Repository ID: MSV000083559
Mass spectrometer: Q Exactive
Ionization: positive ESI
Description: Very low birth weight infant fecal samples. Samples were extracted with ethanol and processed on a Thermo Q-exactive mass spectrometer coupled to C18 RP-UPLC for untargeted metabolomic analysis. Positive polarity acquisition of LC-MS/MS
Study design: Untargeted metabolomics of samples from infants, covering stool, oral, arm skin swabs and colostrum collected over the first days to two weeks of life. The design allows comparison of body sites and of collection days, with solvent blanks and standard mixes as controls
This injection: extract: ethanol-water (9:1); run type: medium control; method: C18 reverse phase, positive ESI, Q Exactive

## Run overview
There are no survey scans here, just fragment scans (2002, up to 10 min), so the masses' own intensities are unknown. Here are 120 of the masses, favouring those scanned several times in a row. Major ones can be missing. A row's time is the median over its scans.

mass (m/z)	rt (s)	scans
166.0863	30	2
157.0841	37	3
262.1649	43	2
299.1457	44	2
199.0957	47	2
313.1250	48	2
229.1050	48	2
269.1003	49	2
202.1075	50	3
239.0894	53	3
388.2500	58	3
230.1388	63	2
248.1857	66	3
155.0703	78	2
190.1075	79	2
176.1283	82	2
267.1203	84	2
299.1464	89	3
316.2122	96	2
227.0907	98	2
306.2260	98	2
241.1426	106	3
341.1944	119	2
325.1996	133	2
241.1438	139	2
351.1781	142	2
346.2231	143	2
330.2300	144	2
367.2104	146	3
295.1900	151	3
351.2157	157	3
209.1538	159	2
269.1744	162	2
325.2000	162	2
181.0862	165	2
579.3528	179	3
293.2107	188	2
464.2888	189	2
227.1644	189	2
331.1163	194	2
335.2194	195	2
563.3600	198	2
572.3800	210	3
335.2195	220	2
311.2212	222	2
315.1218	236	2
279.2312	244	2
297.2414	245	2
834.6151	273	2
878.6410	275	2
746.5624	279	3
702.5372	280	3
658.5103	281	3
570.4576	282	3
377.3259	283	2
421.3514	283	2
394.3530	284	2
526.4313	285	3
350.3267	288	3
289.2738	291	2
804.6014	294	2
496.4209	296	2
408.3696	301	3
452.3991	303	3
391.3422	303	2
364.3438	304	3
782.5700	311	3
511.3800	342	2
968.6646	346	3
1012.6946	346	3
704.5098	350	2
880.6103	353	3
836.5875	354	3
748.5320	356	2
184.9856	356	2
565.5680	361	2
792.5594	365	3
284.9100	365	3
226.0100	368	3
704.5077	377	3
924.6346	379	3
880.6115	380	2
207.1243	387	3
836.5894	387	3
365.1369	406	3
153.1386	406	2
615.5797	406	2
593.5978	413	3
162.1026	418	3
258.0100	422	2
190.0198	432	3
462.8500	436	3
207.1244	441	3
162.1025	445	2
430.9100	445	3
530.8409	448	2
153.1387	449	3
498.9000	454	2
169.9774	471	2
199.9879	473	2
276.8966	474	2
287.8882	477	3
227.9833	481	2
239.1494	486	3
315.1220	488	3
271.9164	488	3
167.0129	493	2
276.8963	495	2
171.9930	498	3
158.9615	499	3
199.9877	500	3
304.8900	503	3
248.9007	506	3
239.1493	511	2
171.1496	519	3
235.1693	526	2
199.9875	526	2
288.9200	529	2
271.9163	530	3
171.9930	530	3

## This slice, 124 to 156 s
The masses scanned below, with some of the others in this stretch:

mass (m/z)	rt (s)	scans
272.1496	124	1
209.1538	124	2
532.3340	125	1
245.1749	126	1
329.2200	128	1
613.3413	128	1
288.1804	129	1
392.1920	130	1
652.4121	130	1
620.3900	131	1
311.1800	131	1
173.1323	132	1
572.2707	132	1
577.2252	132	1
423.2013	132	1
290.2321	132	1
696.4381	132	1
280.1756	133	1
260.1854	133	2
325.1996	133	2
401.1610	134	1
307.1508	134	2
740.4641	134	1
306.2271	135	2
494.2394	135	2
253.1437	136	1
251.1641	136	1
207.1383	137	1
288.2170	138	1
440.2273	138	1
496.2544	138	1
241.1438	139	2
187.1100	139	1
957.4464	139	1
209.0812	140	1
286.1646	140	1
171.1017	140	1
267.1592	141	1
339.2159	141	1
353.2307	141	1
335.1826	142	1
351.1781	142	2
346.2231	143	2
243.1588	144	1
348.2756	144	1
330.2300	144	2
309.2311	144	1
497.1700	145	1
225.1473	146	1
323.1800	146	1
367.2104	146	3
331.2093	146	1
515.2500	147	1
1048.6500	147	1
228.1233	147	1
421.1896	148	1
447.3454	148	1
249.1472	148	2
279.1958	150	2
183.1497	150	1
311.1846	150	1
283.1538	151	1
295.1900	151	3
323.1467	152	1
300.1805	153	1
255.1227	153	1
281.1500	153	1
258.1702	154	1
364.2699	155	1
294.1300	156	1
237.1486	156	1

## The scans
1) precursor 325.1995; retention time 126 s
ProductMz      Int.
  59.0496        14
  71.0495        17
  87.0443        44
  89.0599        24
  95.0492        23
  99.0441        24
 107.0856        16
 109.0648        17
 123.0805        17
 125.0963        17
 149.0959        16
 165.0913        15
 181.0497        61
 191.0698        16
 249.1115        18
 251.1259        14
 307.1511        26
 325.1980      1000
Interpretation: Low-mass fragments fit 107.0856 C8H11+, 89.0599 C4H9O2+, 87.0443 C4H7O2+, 71.0495 C4H7O+, 59.0496 C3H7O+.

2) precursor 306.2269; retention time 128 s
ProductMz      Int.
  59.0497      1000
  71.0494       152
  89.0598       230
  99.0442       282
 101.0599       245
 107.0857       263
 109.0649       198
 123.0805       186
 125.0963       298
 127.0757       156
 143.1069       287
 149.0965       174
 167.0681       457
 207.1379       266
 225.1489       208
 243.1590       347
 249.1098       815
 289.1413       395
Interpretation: Likely formula C15H28O5 ([M+NH4]+, ion C15H32NO5+). Confidence 0.72.
Peak assignments:
- 243.1590: C13H23O4+
- 225.1489: C13H21O3+
- 207.1379: C13H19O2+
- 149.0965: C10H13O+
- 143.1069: C8H15O2+
- 127.0757: C7H11O2+
- 125.0963: C8H13O+
- 123.0805: C8H11O+
- 109.0649: C7H9O+
- 107.0857: C8H11+
- 101.0599: C5H9O2+
- 99.0442: C5H7O2+
- 89.0598: C4H9O2+
- 71.0494: C4H7O+
- 59.0497: C3H7O+

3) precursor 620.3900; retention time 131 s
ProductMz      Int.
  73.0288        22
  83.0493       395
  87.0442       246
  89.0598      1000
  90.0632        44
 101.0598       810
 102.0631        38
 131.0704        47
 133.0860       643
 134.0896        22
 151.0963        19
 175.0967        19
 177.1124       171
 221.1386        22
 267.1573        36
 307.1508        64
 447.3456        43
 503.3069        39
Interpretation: Likely formula C27H54O14 ([M+NH4]+, ion C27H58NO14+). Confidence 0.95.
Candidates for C27H54O14 [M+NH4]+, with the chance of each:
- CCOC(=O)CCOCCOCCOCCOCCOCCOCCOCCOCCOCCOCCOCCO 0.51
- CCC(=O)OCCOCCOCCOCCOCCOCCOCCOCCOCCOCCOCCOCCO (in silico) 0.03
- other 0.46
Peak assignments:
- 177.1124: C8H17O4+
- 133.0860: C6H13O3+
- 131.0704: C6H11O3+
- 101.0598: C5H9O2+
- 89.0598: C4H9O2+
- 87.0442: C4H7O2+
- 83.0493: C5H7O+

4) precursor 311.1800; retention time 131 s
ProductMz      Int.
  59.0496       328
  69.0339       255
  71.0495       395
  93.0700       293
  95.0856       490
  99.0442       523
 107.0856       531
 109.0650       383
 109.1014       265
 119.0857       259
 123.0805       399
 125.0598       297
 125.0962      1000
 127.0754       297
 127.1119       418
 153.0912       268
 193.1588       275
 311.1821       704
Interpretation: Appears at about the same time as scan 2, and the two masses fit one molecule, C15H28O5, as [M+NH4]+ there and [M+Na]+ here. Going by this scan only: Low-mass fragments fit 119.0857 C9H11+, 109.1014 C8H13+, 107.0856 C8H11+, 95.0856 C7H11+, 93.0700 C7H9+, 71.0495 C4H7O+, 69.0339 C4H5O+, 59.0496 C3H7O+. Candidate ion formulas, none certain: C16H27N2O2S+ 0.09.

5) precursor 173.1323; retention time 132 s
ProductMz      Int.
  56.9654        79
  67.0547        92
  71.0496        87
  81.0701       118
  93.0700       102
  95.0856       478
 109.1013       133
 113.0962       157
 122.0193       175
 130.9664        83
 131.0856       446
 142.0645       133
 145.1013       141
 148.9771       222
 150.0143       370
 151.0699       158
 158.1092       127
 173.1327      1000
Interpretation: Composition C13H17+; not identified further. A better scan would help confirm this. Confidence 0.97.
Peak assignments:
- 173.1327: C13H17+ precursor
- 158.1092: C12H14+•
- 145.1013: C11H13+ loss of C2H4
- 131.0856: C10H11+ loss of C3H6
- 109.1013: C8H13+ loss of C5H4
- 95.0856: C7H11+ loss of C6H6
- 93.0700: C7H9+ loss of C6H8
- 81.0701: C6H9+ loss of C7H8
- 67.0547: C5H7+

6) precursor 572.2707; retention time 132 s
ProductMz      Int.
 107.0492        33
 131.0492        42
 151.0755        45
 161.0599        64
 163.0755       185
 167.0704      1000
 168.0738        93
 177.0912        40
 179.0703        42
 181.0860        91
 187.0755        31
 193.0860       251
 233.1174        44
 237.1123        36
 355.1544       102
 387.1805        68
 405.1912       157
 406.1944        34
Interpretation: [M+NH4]+ of C27H38O12; a weak lead is Ssioriside, COc1cc(CC(CO)C(COC2OCC(O)C(O)C2O)Cc2cc(OC)c(O)c(OC)c2)cc(OC)c1O or something close to it. Confidence 0.69.
Peak assignments:
- 405.1912: C22H29O7+
- 233.1174: C14H17O3+
- 193.0860: C11H13O3+
- 181.0860: C10H13O3+
- 179.0703: C10H11O3+
- 177.0912: C11H13O2+
- 167.0704: C9H11O3+
- 163.0755: C10H11O2+
- 161.0599: C10H9O2+
- 151.0755: C9H11O2+
- 131.0492: C9H7O+

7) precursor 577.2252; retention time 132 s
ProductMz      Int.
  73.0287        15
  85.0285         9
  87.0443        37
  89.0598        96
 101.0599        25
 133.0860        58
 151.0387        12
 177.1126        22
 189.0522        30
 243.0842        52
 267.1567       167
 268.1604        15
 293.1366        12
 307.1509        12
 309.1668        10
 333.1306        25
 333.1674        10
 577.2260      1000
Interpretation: Comes out with scan 6, and the two masses fit one molecule, C27H38O12, as [M+NH4]+ there and [M+Na]+ here. So this ion is probably C27H38NaO12+.
Candidates for C27H38O12 [M+Na]+, with the chance of each:
- Ssioriside, COc1cc(CC(CO)C(COC2OCC(O)C(O)C2O)Cc2cc(OC)c(O)c(OC)c2)cc(OC)c1O 0.26
- COc1cc(CC(COC2OCC(O)C(O)C2O)Oc2c(OC)cc(CCCO)cc2OC)cc(OC)c1O (in silico) 0.04
- other 0.70
Peak assignments:
- 577.2260: C27H38NaO12+ precursor
- 333.1674: C17H26NaO5+
- 333.1306: C16H22NaO6+
- 309.1668: C15H26NaO5+
- 307.1509: C15H24NaO5+
- 293.1366: C14H22NaO5+
- 267.1567: C13H24NaO4+
- 243.0842: C9H16NaO6+
- 189.0522: C9H10NaO3+
- 177.1126: C8H17O4+
- 151.0387: C8H7O3+
- 133.0860: C6H13O3+
- 101.0599: C5H9O2+
- 89.0598: C4H9O2+
- 87.0443: C4H7O2+
- 85.0285: C4H5O2+
- 73.0287: C3H5O2+

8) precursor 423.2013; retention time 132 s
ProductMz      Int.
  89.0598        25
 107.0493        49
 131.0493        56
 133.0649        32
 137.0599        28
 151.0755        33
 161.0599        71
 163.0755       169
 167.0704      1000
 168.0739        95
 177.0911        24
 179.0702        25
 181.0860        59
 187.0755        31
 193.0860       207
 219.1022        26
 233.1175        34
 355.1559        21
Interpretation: Tentatively 5,5'-Dimethoxysecoisolariciresinol, COc1cc(CC(CO)C(CO)Cc2cc(OC)c(O)c(OC)c2)cc(OC)c1O (C22H30O8, [M+H]+). Confidence 0.56. Likely class: Dibenzylbutane lignans.
Candidates for C22H30O8 [M+H]+, with the chance of each:
- 5,5'-Dimethoxysecoisolariciresinol, COc1cc(CC(CO)C(CO)Cc2cc(OC)c(O)c(OC)c2)cc(OC)c1O 0.56
- COc1cc(CC(O)C(O)CC(O)CCc2cc(OC)c(O)c(OC)c2)ccc1O 0.04
- other 0.40
Peak assignments:
- 193.0860: C11H13O3+
- 181.0860: C10H13O3+
- 167.0704: C9H11O3+
- 163.0755: C10H11O2+
- 161.0599: C10H9O2+
- 131.0493: C9H7O+
- 107.0493: C7H7O+

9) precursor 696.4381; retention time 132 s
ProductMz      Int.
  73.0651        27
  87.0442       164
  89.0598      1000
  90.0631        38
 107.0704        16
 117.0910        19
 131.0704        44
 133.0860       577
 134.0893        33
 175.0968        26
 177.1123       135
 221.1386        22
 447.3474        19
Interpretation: [M+NH4]+ of C30H62O16, probably HO-PEG15-OH, OCCOCCOCCOCCOCCOCCOCCOCCOCCOCCOCCOCCOCCOCCOCCO. Confidence 0.89.
Candidates for C30H62O16 [M+NH4]+, with the chance of each:
- HO-PEG15-OH, OCCOCCOCCOCCOCCOCCOCCOCCOCCOCCOCCOCCOCCOCCOCCO 0.89
- other 0.11
Peak assignments:
- 177.1123: C8H17O4+ (piece *CCOCCOCCOCCO)
- 133.0860: C6H13O3+ (piece *CCOCCOCCO)
- 131.0704: C6H11O3+
- 89.0598: C4H9O2+ (piece *CCOCCO)
- 87.0442: C4H7O2+

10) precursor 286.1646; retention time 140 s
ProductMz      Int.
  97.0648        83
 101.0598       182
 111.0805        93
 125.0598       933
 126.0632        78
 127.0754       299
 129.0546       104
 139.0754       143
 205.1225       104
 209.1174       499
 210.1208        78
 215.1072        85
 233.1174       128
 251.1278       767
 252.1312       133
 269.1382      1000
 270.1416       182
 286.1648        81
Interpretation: Likely formula C14H20O5 ([M+NH4]+, ion C14H24NO5+). Confidence 0.98.
Candidates for C14H20O5 [M+NH4]+, with the chance of each:
- CC1(C2CCC(C3(C)CCC(=O)O3)O2)CCC(=O)O1 0.47
- other 0.53
Peak assignments:
- 286.1648: C14H24NO5+ precursor
- 269.1382: C14H21O5+ loss of NH3
- 251.1278: C14H19O4+ loss of H2O + NH3
- 233.1174: C14H17O3+ loss of 2 H2O + NH3
- 215.1072: C14H15O2+
- 209.1174: C12H17O3+ loss of C2H7NO2
- 205.1225: C13H17O2+
- 139.0754: C8H11O2+
- 129.0546: C6H9O3+
- 127.0754: C7H11O2+
- 125.0598: C7H9O2+
- 111.0805: C7H11O+
- 101.0598: C5H9O2+
- 97.0648: C6H9O+

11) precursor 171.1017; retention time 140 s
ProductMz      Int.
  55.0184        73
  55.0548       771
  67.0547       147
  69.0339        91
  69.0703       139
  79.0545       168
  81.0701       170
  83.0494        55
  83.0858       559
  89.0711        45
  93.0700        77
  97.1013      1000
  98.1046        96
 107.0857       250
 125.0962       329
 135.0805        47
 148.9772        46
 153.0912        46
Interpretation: Composition C9H15O3+; not identified further. Confidence 1.00.
Peak assignments:
- 153.0912: C9H13O2+ loss of H2O
- 135.0805: C9H11O+ loss of 2 H2O
- 125.0962: C8H13O+ loss of CH2O2
- 107.0857: C8H11+ loss of CH2O2 + H2O
- 97.1013: C7H13+ loss of C2H2O3
- 93.0700: C7H9+ loss of C2H6O3
- 83.0858: C6H11+ loss of C3H4O3
- 83.0494: C5H7O+ loss of C4H8O2
- 81.0701: C6H9+ loss of C3H6O3
- 79.0545: C6H7+ loss of C3H8O3
- 69.0703: C5H9+
- 69.0339: C4H5O+
- 67.0547: C5H7+
- 55.0548: C4H7+
- 55.0184: C3H3O+

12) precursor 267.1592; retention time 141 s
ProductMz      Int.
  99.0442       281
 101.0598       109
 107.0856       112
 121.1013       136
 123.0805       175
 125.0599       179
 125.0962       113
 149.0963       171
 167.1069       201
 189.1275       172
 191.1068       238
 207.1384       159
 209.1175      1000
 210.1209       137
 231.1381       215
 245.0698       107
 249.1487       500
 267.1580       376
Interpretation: Composition C15H23O4+; not identified further. Confidence 1.00.
Peak assignments:
- 267.1580: C15H23O4+ precursor
- 249.1487: C15H21O3+ loss of H2O
- 231.1381: C15H19O2+ loss of 2 H2O
- 209.1175: C12H17O3+ loss of C3H6O
- 207.1384: C13H19O2+ loss of C2H4O2
- 191.1068: C12H15O2+ loss of C3H8O2
- 189.1275: C13H17O+ loss of C2H6O3
- 167.1069: C10H15O2+
- 149.0963: C10H13O+
- 125.0962: C8H13O+
- 125.0599: C7H9O2+
- 123.0805: C8H11O+
- 121.1013: C9H13+
- 107.0856: C8H11+
- 101.0598: C5H9O2+
- 99.0442: C5H7O2+

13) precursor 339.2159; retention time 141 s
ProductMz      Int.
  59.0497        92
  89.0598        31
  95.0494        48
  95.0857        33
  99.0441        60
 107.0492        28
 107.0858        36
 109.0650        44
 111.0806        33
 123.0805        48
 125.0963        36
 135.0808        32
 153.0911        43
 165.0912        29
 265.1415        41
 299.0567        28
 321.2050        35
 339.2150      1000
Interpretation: Composition C19H31O5+; not identified further. Confidence 0.91.
Candidates for C19H30O5 [M+H]+, with the chance of each:
- CC1OC(=O)C(=CCCCCCCCCCC2C=CCOO2)C1O 0.17
- other 0.83
Peak assignments:
- 339.2150: C19H31O5+ precursor
- 321.2050: C19H29O4+ loss of H2O
- 165.0912: C10H13O2+
- 153.0911: C9H13O2+
- 135.0808: C9H11O+
- 125.0963: C8H13O+
- 123.0805: C8H11O+
- 111.0806: C7H11O+
- 109.0650: C7H9O+
- 107.0858: C8H11+
- 107.0492: C7H7O+
- 99.0441: C5H7O2+
- 95.0857: C7H11+
- 95.0494: C6H7O+
- 59.0497: C3H7O+

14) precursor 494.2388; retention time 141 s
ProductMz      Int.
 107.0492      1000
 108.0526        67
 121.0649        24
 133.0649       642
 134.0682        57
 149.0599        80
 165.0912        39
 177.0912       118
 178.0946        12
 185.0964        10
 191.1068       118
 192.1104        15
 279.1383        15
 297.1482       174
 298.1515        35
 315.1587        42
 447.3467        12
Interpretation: [M+NH4]+ of 1,7-bis(4-hydroxyphenyl)-5-[(2R,3R,4S,5S,6R)-3,4,5-trihydroxy-6-(hydroxymethyl)oxan-2-yl]oxyheptan-3-one (C25H32O9); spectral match. O=C(CCc1ccc(O)cc1)CC(CCc1ccc(O)cc1)OC1OC(CO)C(O)C(O)C1O A positional isomer or stereoisomer could give the same spectrum.
Peak assignments:
- 315.1587: C19H23O4+
- 297.1482: C19H21O3+
- 191.1068: C12H15O2+
- 177.0912: C11H13O2+
- 165.0912: C10H13O2+
- 149.0599: C9H9O2+
- 133.0649: C9H9O+
- 121.0649: C8H9O+
- 107.0492: C7H7O+

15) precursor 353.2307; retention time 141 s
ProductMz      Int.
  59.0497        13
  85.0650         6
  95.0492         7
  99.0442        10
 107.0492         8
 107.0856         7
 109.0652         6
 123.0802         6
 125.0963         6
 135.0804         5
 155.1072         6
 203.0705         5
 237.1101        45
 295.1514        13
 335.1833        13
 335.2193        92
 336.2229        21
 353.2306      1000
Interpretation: Likely formula C18H34O5 ([M+Na]+, ion C18H34NaO5+). Confidence 0.95.
Peak assignments:
- 353.2306: C18H34NaO5+ precursor
- 335.2193: C18H32NaO4+ loss of H2O
- 295.1514: C14H24NaO5+ loss of C4H10
- 237.1101: C11H18NaO4+
- 155.1072: C9H15O2+
- 135.0804: C9H11O+
- 125.0963: C8H13O+
- 123.0802: C8H11O+
- 109.0652: C7H9O+
- 107.0856: C8H11+
- 107.0492: C7H7O+
- 99.0442: C5H7O2+
- 95.0492: C6H7O+
- 85.0650: C5H9O+
- 59.0497: C3H7O+

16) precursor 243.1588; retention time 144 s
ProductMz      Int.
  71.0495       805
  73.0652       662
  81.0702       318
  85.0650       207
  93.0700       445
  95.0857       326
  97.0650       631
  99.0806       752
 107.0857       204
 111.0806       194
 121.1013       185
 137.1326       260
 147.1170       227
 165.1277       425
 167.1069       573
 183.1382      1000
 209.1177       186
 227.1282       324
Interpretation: Likely formula C13H22O4 ([M+H]+, ion C13H23O4+). Confidence 0.91.
Peak assignments:
- 227.1282: C12H19O4+ loss of CH4
- 209.1177: C12H17O3+
- 183.1382: C11H19O2+ loss of C2H4O2
- 167.1069: C10H15O2+ loss of C3H8O2
- 165.1277: C11H17O+ loss of C2H6O3
- 147.1170: C11H15+
- 137.1326: C10H17+
- 121.1013: C9H13+
- 111.0806: C7H11O+
- 107.0857: C8H11+
- 99.0806: C6H11O+
- 97.0650: C6H9O+
- 95.0857: C7H11+
- 93.0700: C7H9+
- 85.0650: C5H9O+
- 81.0702: C6H9+
- 73.0652: C4H9O+
- 71.0495: C4H7O+

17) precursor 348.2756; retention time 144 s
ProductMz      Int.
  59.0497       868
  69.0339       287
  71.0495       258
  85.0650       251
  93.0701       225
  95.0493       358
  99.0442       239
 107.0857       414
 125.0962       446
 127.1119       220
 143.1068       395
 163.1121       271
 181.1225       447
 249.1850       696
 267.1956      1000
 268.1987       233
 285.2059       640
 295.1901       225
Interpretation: Comes out with scan 15, and together they fit one molecule, C18H34O5, as [M+Na]+ there and [M+NH4]+ here. The ion is then C18H38NO5+.
Peak assignments:
- 285.2059: C16H29O4+
- 267.1956: C16H27O3+
- 249.1850: C16H25O2+
- 181.1225: C11H17O2+
- 163.1121: C11H15O+
- 143.1068: C8H15O2+
- 127.1119: C8H15O+
- 125.0962: C8H13O+
- 107.0857: C8H11+
- 99.0442: C5H7O2+
- 95.0493: C6H7O+
- 93.0701: C7H9+
- 85.0650: C5H9O+
- 71.0495: C4H7O+
- 69.0339: C4H5O+
- 59.0497: C3H7O+

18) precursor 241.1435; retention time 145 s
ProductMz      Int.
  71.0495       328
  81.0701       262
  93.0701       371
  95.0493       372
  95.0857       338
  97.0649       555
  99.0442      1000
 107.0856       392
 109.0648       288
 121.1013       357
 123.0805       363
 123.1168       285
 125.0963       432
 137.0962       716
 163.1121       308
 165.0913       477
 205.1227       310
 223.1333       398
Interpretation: Likely formula C13H20O4 ([M+H]+, ion C13H21O4+). Confidence 0.74.
Peak assignments:
- 223.1333: C13H19O3+ loss of H2O
- 205.1227: C13H17O2+ loss of 2 H2O
- 165.0913: C10H13O2+ loss of C3H8O2
- 163.1121: C11H15O+ loss of C2H6O3
- 137.0962: C9H13O+
- 125.0963: C8H13O+
- 123.1168: C9H15+
- 123.0805: C8H11O+
- 121.1013: C9H13+
- 109.0648: C7H9O+
- 107.0856: C8H11+
- 99.0442: C5H7O2+
- 97.0649: C6H9O+
- 95.0857: C7H11+
- 95.0493: C6H7O+
- 93.0701: C7H9+
- 81.0701: C6H9+
- 71.0495: C4H7O+

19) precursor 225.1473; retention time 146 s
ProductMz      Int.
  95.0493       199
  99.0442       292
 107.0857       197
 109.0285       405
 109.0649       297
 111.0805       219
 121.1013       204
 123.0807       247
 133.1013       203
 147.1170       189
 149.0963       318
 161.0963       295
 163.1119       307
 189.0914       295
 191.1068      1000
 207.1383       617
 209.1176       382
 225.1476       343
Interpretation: Likely formula C13H20O3 ([M+H]+, ion C13H21O3+). Confidence 0.91.
Peak assignments:
- 225.1476: C13H21O3+ precursor
- 209.1176: C12H17O3+ loss of CH4
- 207.1383: C13H19O2+ loss of H2O
- 191.1068: C12H15O2+
- 163.1119: C11H15O+ loss of C2H6O2
- 161.0963: C11H13O+
- 149.0963: C10H13O+ loss of C3H8O2
- 147.1170: C11H15+ loss of C2H6O3
- 133.1013: C10H13+ loss of C3H8O3
- 123.0807: C8H11O+
- 121.1013: C9H13+
- 111.0805: C7H11O+
- 109.0649: C7H9O+
- 109.0285: C6H5O2+
- 107.0857: C8H11+
- 99.0442: C5H7O2+
- 95.0493: C6H7O+

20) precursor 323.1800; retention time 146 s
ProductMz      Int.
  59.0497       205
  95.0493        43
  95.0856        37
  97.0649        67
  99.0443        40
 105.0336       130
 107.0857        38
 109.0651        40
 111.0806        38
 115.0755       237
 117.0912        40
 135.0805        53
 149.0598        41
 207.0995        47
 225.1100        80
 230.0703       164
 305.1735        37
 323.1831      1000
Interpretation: Low-mass fragments fit 107.0857 C8H11+, 95.0856 C7H11+, 59.0497 C3H7O+.

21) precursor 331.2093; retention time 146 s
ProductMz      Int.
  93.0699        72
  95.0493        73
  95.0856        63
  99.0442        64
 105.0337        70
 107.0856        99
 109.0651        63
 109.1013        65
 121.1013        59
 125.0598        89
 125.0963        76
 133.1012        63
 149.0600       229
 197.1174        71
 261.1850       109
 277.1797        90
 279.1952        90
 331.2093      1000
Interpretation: Likely formula C15H32O6 ([M+Na]+, ion C15H32NaO6+). This ion alone may not settle the call. Confidence 0.89.
Peak assignments:
- 331.2093: C15H32NaO6+ precursor
- 133.1012: C10H13+
- 125.0963: C8H13O+
- 125.0598: C7H9O2+
- 121.1013: C9H13+
- 109.1013: C8H13+
- 109.0651: C7H9O+
- 107.0856: C8H11+
- 105.0337: C7H5O+
- 99.0442: C5H7O2+
- 95.0856: C7H11+
- 95.0493: C6H7O+
- 93.0699: C7H9+

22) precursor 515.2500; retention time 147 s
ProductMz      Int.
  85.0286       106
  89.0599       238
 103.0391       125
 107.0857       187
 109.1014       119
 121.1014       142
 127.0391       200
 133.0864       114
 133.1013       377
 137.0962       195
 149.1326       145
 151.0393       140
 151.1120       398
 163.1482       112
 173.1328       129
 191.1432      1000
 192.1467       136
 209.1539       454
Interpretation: Likely formula C25H38O11 ([M+H]+, ion C25H39O11+). Confidence 0.90.
Candidates for C25H38O11 [M+H]+, with the chance of each:
- CC1=CC(=O)CC(C)(C)C1C=CC(C)OC1OC(CO)C(O)C(OC(=O)CC(C)(O)CC(=O)O)C1O (in silico) 0.11
- CC1=CC(=O)CC(C)(C)C1C=CC(C)OC1OC(COC(=O)CC(C)(O)CC(=O)O)C(O)C(O)C1O (in silico) 0.03
- other 0.86
Peak assignments:
- 209.1539: C13H21O2+
- 191.1432: C13H19O+
- 173.1328: C13H17+
- 163.1482: C12H19+
- 151.1120: C10H15O+
- 151.0393: C8H7O3+
- 149.1326: C11H17+
- 137.0962: C9H13O+
- 133.1013: C10H13+
- 133.0864: C6H13O3+
- 127.0391: C6H7O3+
- 121.1014: C9H13+
- 109.1014: C8H13+
- 107.0857: C8H11+
- 103.0391: C4H7O3+
- 89.0599: C4H9O2+
- 85.0286: C4H5O2+

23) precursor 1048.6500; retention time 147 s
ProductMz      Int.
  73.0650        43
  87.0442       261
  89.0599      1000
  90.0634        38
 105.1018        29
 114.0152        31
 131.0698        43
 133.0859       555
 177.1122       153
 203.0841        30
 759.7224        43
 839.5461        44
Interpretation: Tentatively OCCOCCOCCOCCOCCOCCOCCOCCOCCOCCOCCOCCOCCOCCOCCOCCOCCOCCOCCOCCOCCOCCOCCO (C46H94O24, [M+NH4]+). Confidence 0.66.
Candidates for C46H94O24 [M+NH4]+, with the chance of each:
- OCCOCCOCCOCCOCCOCCOCCOCCOCCOCCOCCOCCOCCOCCOCCOCCOCCOCCOCCOCCOCCOCCOCCO 0.66
- other 0.34
Peak assignments:
- 177.1122: C8H17O4+
- 133.0859: C6H13O3+
- 131.0698: C6H11O3+
- 89.0599: C4H9O2+
- 87.0442: C4H7O2+
- 73.0650: C4H9O+

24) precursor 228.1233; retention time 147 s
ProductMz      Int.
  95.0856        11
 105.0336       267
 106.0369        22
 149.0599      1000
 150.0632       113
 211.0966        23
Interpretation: [M+NH4]+ of C11H14O4, probably 2-(2-Hydroxyethoxy)ethyl benzoate, O=C(OCCOCCO)c1ccccc1. Confidence 0.82. Likely class: Benzene and substituted derivatives.
Candidates for C11H14O4 [M+NH4]+, with the chance of each:
- 2-(2-Hydroxyethoxy)ethyl benzoate, O=C(OCCOCCO)c1ccccc1 0.82
- other 0.18
Peak assignments:
- 149.0599: C9H9O2+ (piece *CCOC(=O)c1ccccc1)
- 105.0336: C7H5O+ benzoyl

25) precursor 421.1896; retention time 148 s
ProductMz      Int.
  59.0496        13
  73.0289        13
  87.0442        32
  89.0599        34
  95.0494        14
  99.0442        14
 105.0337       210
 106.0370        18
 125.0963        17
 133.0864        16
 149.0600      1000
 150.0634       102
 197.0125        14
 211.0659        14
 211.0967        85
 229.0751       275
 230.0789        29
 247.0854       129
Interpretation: Candidate ion formulas, none certain: C20H29N4O4S+ 0.11.

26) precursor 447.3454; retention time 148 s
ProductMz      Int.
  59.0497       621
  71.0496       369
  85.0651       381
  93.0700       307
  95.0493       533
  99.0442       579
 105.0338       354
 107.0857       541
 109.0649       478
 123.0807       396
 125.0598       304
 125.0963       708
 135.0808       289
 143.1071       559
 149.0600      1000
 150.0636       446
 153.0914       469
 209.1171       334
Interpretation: Ion formula probably C28H47O4+. The call may need more than this one scan. Confidence 0.71.
Candidates for C28H46O4 [M+H]+, with the chance of each:
- 13'-Carboxy-gamma-tocopherol, Cc1c(O)cc2c(c1C)OC(C)(CCCC(C)CCCC(C)CCCC(C)C(=O)O)CC2 0.35
- CC1=C(C)C(=O)C(CCC(C)CCCC(C)CCCC(C)CCCC(C)C(=O)O)=CC1=O 0.04
- other 0.61
Peak assignments:
- 209.1171: C12H17O3+
- 153.0914: C9H13O2+
- 149.0600: C9H9O2+
- 143.1071: C8H15O2+
- 135.0808: C9H11O+
- 125.0963: C8H13O+
- 125.0598: C7H9O2+
- 123.0807: C8H11O+
- 109.0649: C7H9O+
- 107.0857: C8H11+
- 105.0338: C7H5O+
- 99.0442: C5H7O2+
- 95.0493: C6H7O+
- 93.0700: C7H9+
- 85.0651: C5H9O+
- 71.0496: C4H7O+
- 59.0497: C3H7O+

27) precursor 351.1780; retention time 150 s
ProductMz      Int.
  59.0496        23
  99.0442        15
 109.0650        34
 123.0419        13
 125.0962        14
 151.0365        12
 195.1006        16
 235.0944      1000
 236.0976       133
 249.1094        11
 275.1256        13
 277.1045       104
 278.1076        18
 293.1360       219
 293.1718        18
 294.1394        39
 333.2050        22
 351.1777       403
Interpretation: Likely formula C17H28O6 ([M+Na]+, ion C17H28NaO6+). Confidence 0.89.
Peak assignments:
- 351.1777: C17H28NaO6+ precursor
- 293.1360: C14H22NaO5+ loss of C3H6O
- 277.1045: C13H18NaO5+ loss of C4H10O
- 235.0944: C11H16NaO4+

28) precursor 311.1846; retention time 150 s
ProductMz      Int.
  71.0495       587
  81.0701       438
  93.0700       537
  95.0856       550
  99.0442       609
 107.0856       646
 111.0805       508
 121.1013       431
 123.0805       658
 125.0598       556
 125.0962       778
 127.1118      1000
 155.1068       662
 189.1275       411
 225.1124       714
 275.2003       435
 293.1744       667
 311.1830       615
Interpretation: Precursor loses H2O to 293.1744. Candidate ion formulas, none certain: C17H27O5+ 0.87. Assuming C17H27O5+: peaks explained: 293.1744 C17H25O4+, 225.1124 C12H17O4+, 189.1275 C13H17O+, 155.1068 C9H15O2+, 127.1118 C8H15O+, 125.0962 C8H13O+, 125.0598 C7H9O2+, 123.0805 C8H11O+, 121.1013 C9H13+, 111.0805 C7H11O+, 107.0856 C8H11+, 99.0442 C5H7O2+, 95.0856 C7H11+, 93.0700 C7H9+, 81.0701 C6H9+, 71.0495 C4H7O+. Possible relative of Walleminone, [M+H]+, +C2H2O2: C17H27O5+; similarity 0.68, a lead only.

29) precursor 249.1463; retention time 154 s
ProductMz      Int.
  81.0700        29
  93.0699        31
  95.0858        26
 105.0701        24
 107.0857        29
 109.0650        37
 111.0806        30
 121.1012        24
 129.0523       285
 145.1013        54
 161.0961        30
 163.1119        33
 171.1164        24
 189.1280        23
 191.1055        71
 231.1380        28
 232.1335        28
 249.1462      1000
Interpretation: Likely formula C13H22O3 ([M+Na]+, ion C13H22NaO3+). A better scan would help confirm this. Confidence 0.71.
Peak assignments:
- 249.1462: C13H22NaO3+ precursor
- 191.1055: C10H16NaO2+ loss of C3H6O
- 189.1280: C13H17O+
- 171.1164: C13H15+
- 163.1119: C11H15O+
- 161.0961: C11H13O+
- 145.1013: C11H13+
- 129.0523: C4H10NaO3+
- 121.1012: C9H13+
- 111.0806: C7H11O+
- 109.0650: C7H9O+
- 107.0857: C8H11+
- 105.0701: C8H9+
- 95.0858: C7H11+
- 93.0699: C7H9+
- 81.0700: C6H9+

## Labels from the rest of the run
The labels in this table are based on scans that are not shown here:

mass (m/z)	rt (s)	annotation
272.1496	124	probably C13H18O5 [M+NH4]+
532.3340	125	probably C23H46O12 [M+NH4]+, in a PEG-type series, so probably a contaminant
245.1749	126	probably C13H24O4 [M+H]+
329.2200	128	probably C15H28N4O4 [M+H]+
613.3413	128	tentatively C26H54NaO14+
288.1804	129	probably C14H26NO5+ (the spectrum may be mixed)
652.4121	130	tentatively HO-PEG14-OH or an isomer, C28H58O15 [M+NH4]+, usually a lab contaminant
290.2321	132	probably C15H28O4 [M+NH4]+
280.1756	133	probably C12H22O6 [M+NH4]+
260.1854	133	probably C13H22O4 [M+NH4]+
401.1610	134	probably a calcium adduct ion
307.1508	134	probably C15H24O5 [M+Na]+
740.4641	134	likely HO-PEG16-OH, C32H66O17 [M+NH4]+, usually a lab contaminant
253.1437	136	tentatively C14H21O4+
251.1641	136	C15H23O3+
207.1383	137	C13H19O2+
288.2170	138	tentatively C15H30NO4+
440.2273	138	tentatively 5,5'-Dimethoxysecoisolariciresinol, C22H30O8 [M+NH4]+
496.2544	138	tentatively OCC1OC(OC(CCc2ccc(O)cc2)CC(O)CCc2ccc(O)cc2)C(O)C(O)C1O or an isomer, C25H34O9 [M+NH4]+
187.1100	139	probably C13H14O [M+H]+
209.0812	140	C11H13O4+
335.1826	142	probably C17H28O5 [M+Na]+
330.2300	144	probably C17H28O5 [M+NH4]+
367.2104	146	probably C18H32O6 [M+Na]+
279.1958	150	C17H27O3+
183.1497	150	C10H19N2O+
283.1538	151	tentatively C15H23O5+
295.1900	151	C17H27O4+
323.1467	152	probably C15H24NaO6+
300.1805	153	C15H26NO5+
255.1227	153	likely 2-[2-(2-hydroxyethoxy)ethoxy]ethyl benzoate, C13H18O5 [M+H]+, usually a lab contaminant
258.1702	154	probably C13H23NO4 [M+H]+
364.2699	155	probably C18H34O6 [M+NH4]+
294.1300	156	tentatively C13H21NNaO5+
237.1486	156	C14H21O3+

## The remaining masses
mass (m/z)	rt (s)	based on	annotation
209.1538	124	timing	probably [M+H-2H2O]+ of the molecule that gives 245.1749 (C13H24O4)
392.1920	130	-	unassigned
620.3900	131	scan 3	probably C27H54O14 [M+NH4]+
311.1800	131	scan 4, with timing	probably [M+Na]+ of the molecule that gives 306.2271 (C15H28O5)
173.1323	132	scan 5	probably C13H17+
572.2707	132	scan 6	tentatively Ssioriside or an isomer, C27H38O12 [M+NH4]+
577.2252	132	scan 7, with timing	probably [M+Na]+ of the molecule that gives 572.2707 (tentatively Ssioriside or an isomer)
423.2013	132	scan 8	tentatively 5,5'-Dimethoxysecoisolariciresinol, C22H30O8 [M+H]+
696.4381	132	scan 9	likely HO-PEG15-OH, C30H62O16 [M+NH4]+, usually a lab contaminant
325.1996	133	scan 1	unassigned
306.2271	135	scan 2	probably C15H28O5 [M+NH4]+
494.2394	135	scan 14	putatively 1,7-bis(4-hydroxyphenyl)-5-[(2R,3R,4S,5S,6R)-3,4,5-trihydroxy-6-(hydroxymethyl)oxan-2-yl]oxyheptan-3-one or an isomer, C25H32O9 [M+NH4]+
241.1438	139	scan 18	probably C13H20O4 [M+H]+
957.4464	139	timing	probably [2M+H]+ of the molecule that gives 496.2544 (C25H34O9)
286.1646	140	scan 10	probably C14H20O5 [M+NH4]+
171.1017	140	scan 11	C9H15O3+
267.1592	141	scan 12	C15H23O4+
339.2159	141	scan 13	C19H31O5+
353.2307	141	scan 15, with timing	probably [M+Na]+ of the molecule that gives 348.2756 (C18H34O5)
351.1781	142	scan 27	probably C17H28O6 [M+Na]+
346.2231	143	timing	probably [M+NH4]+ of the molecule that gives 351.1781 (C17H28O6)
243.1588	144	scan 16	probably C13H22O4 [M+H]+
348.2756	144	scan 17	probably C18H34O5 [M+NH4]+
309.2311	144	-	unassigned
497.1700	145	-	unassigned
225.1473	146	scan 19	probably C13H20O3 [M+H]+
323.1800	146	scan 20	unassigned
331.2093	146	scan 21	probably C15H32O6 [M+Na]+
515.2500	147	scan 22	probably C25H38O11 [M+H]+
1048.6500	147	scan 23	tentatively OCCOCCOCCOCCOCCOCCOCCOCCOCCOCCOCCOCCOCCOCCOCCOCCOCCOCCOCCOCCOCCOCCOCCO, C46H94O24 [M+NH4]+, usually a lab contaminant
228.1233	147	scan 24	likely 2-(2-Hydroxyethoxy)ethyl benzoate, C11H14O4 [M+NH4]+, usually a lab contaminant
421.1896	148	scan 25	unassigned
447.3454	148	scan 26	tentatively C28H47O4+
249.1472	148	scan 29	probably C13H22O3 [M+Na]+
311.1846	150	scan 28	unassigned
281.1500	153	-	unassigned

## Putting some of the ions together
- At 126 s, 2 masses probably come from one molecule, C13H24O4: 245.1749 [M+H]+ and 209.1538 [M+H-2H2O]+.
- At 132 s, 2 masses probably come from one molecule, tentatively Ssioriside or an isomer (C27H38O12): 572.2707 [M+NH4]+ and 577.2252 [M+Na]+.
- At 135 s, 2 masses probably come from one molecule, C15H28O5: 306.2271 [M+NH4]+ and 311.1800 [M+Na]+.
- At 138 s, 2 masses probably come from one molecule, tentatively OCC1OC(OC(CCc2ccc(O)cc2)CC(O)CCc2ccc(O)cc2)C(O)C(O)C1O or an isomer (C25H34O9): 496.2544 [M+NH4]+ and 957.4464 [2M+H]+.
- At 142 s, 2 masses probably come from one molecule, C17H28O6: 351.1781 [M+Na]+ and 346.2231 [M+NH4]+.
- At 144 s, 2 masses probably come from one molecule, C18H34O5: 348.2756 [M+NH4]+ and 353.2307 [M+Na]+.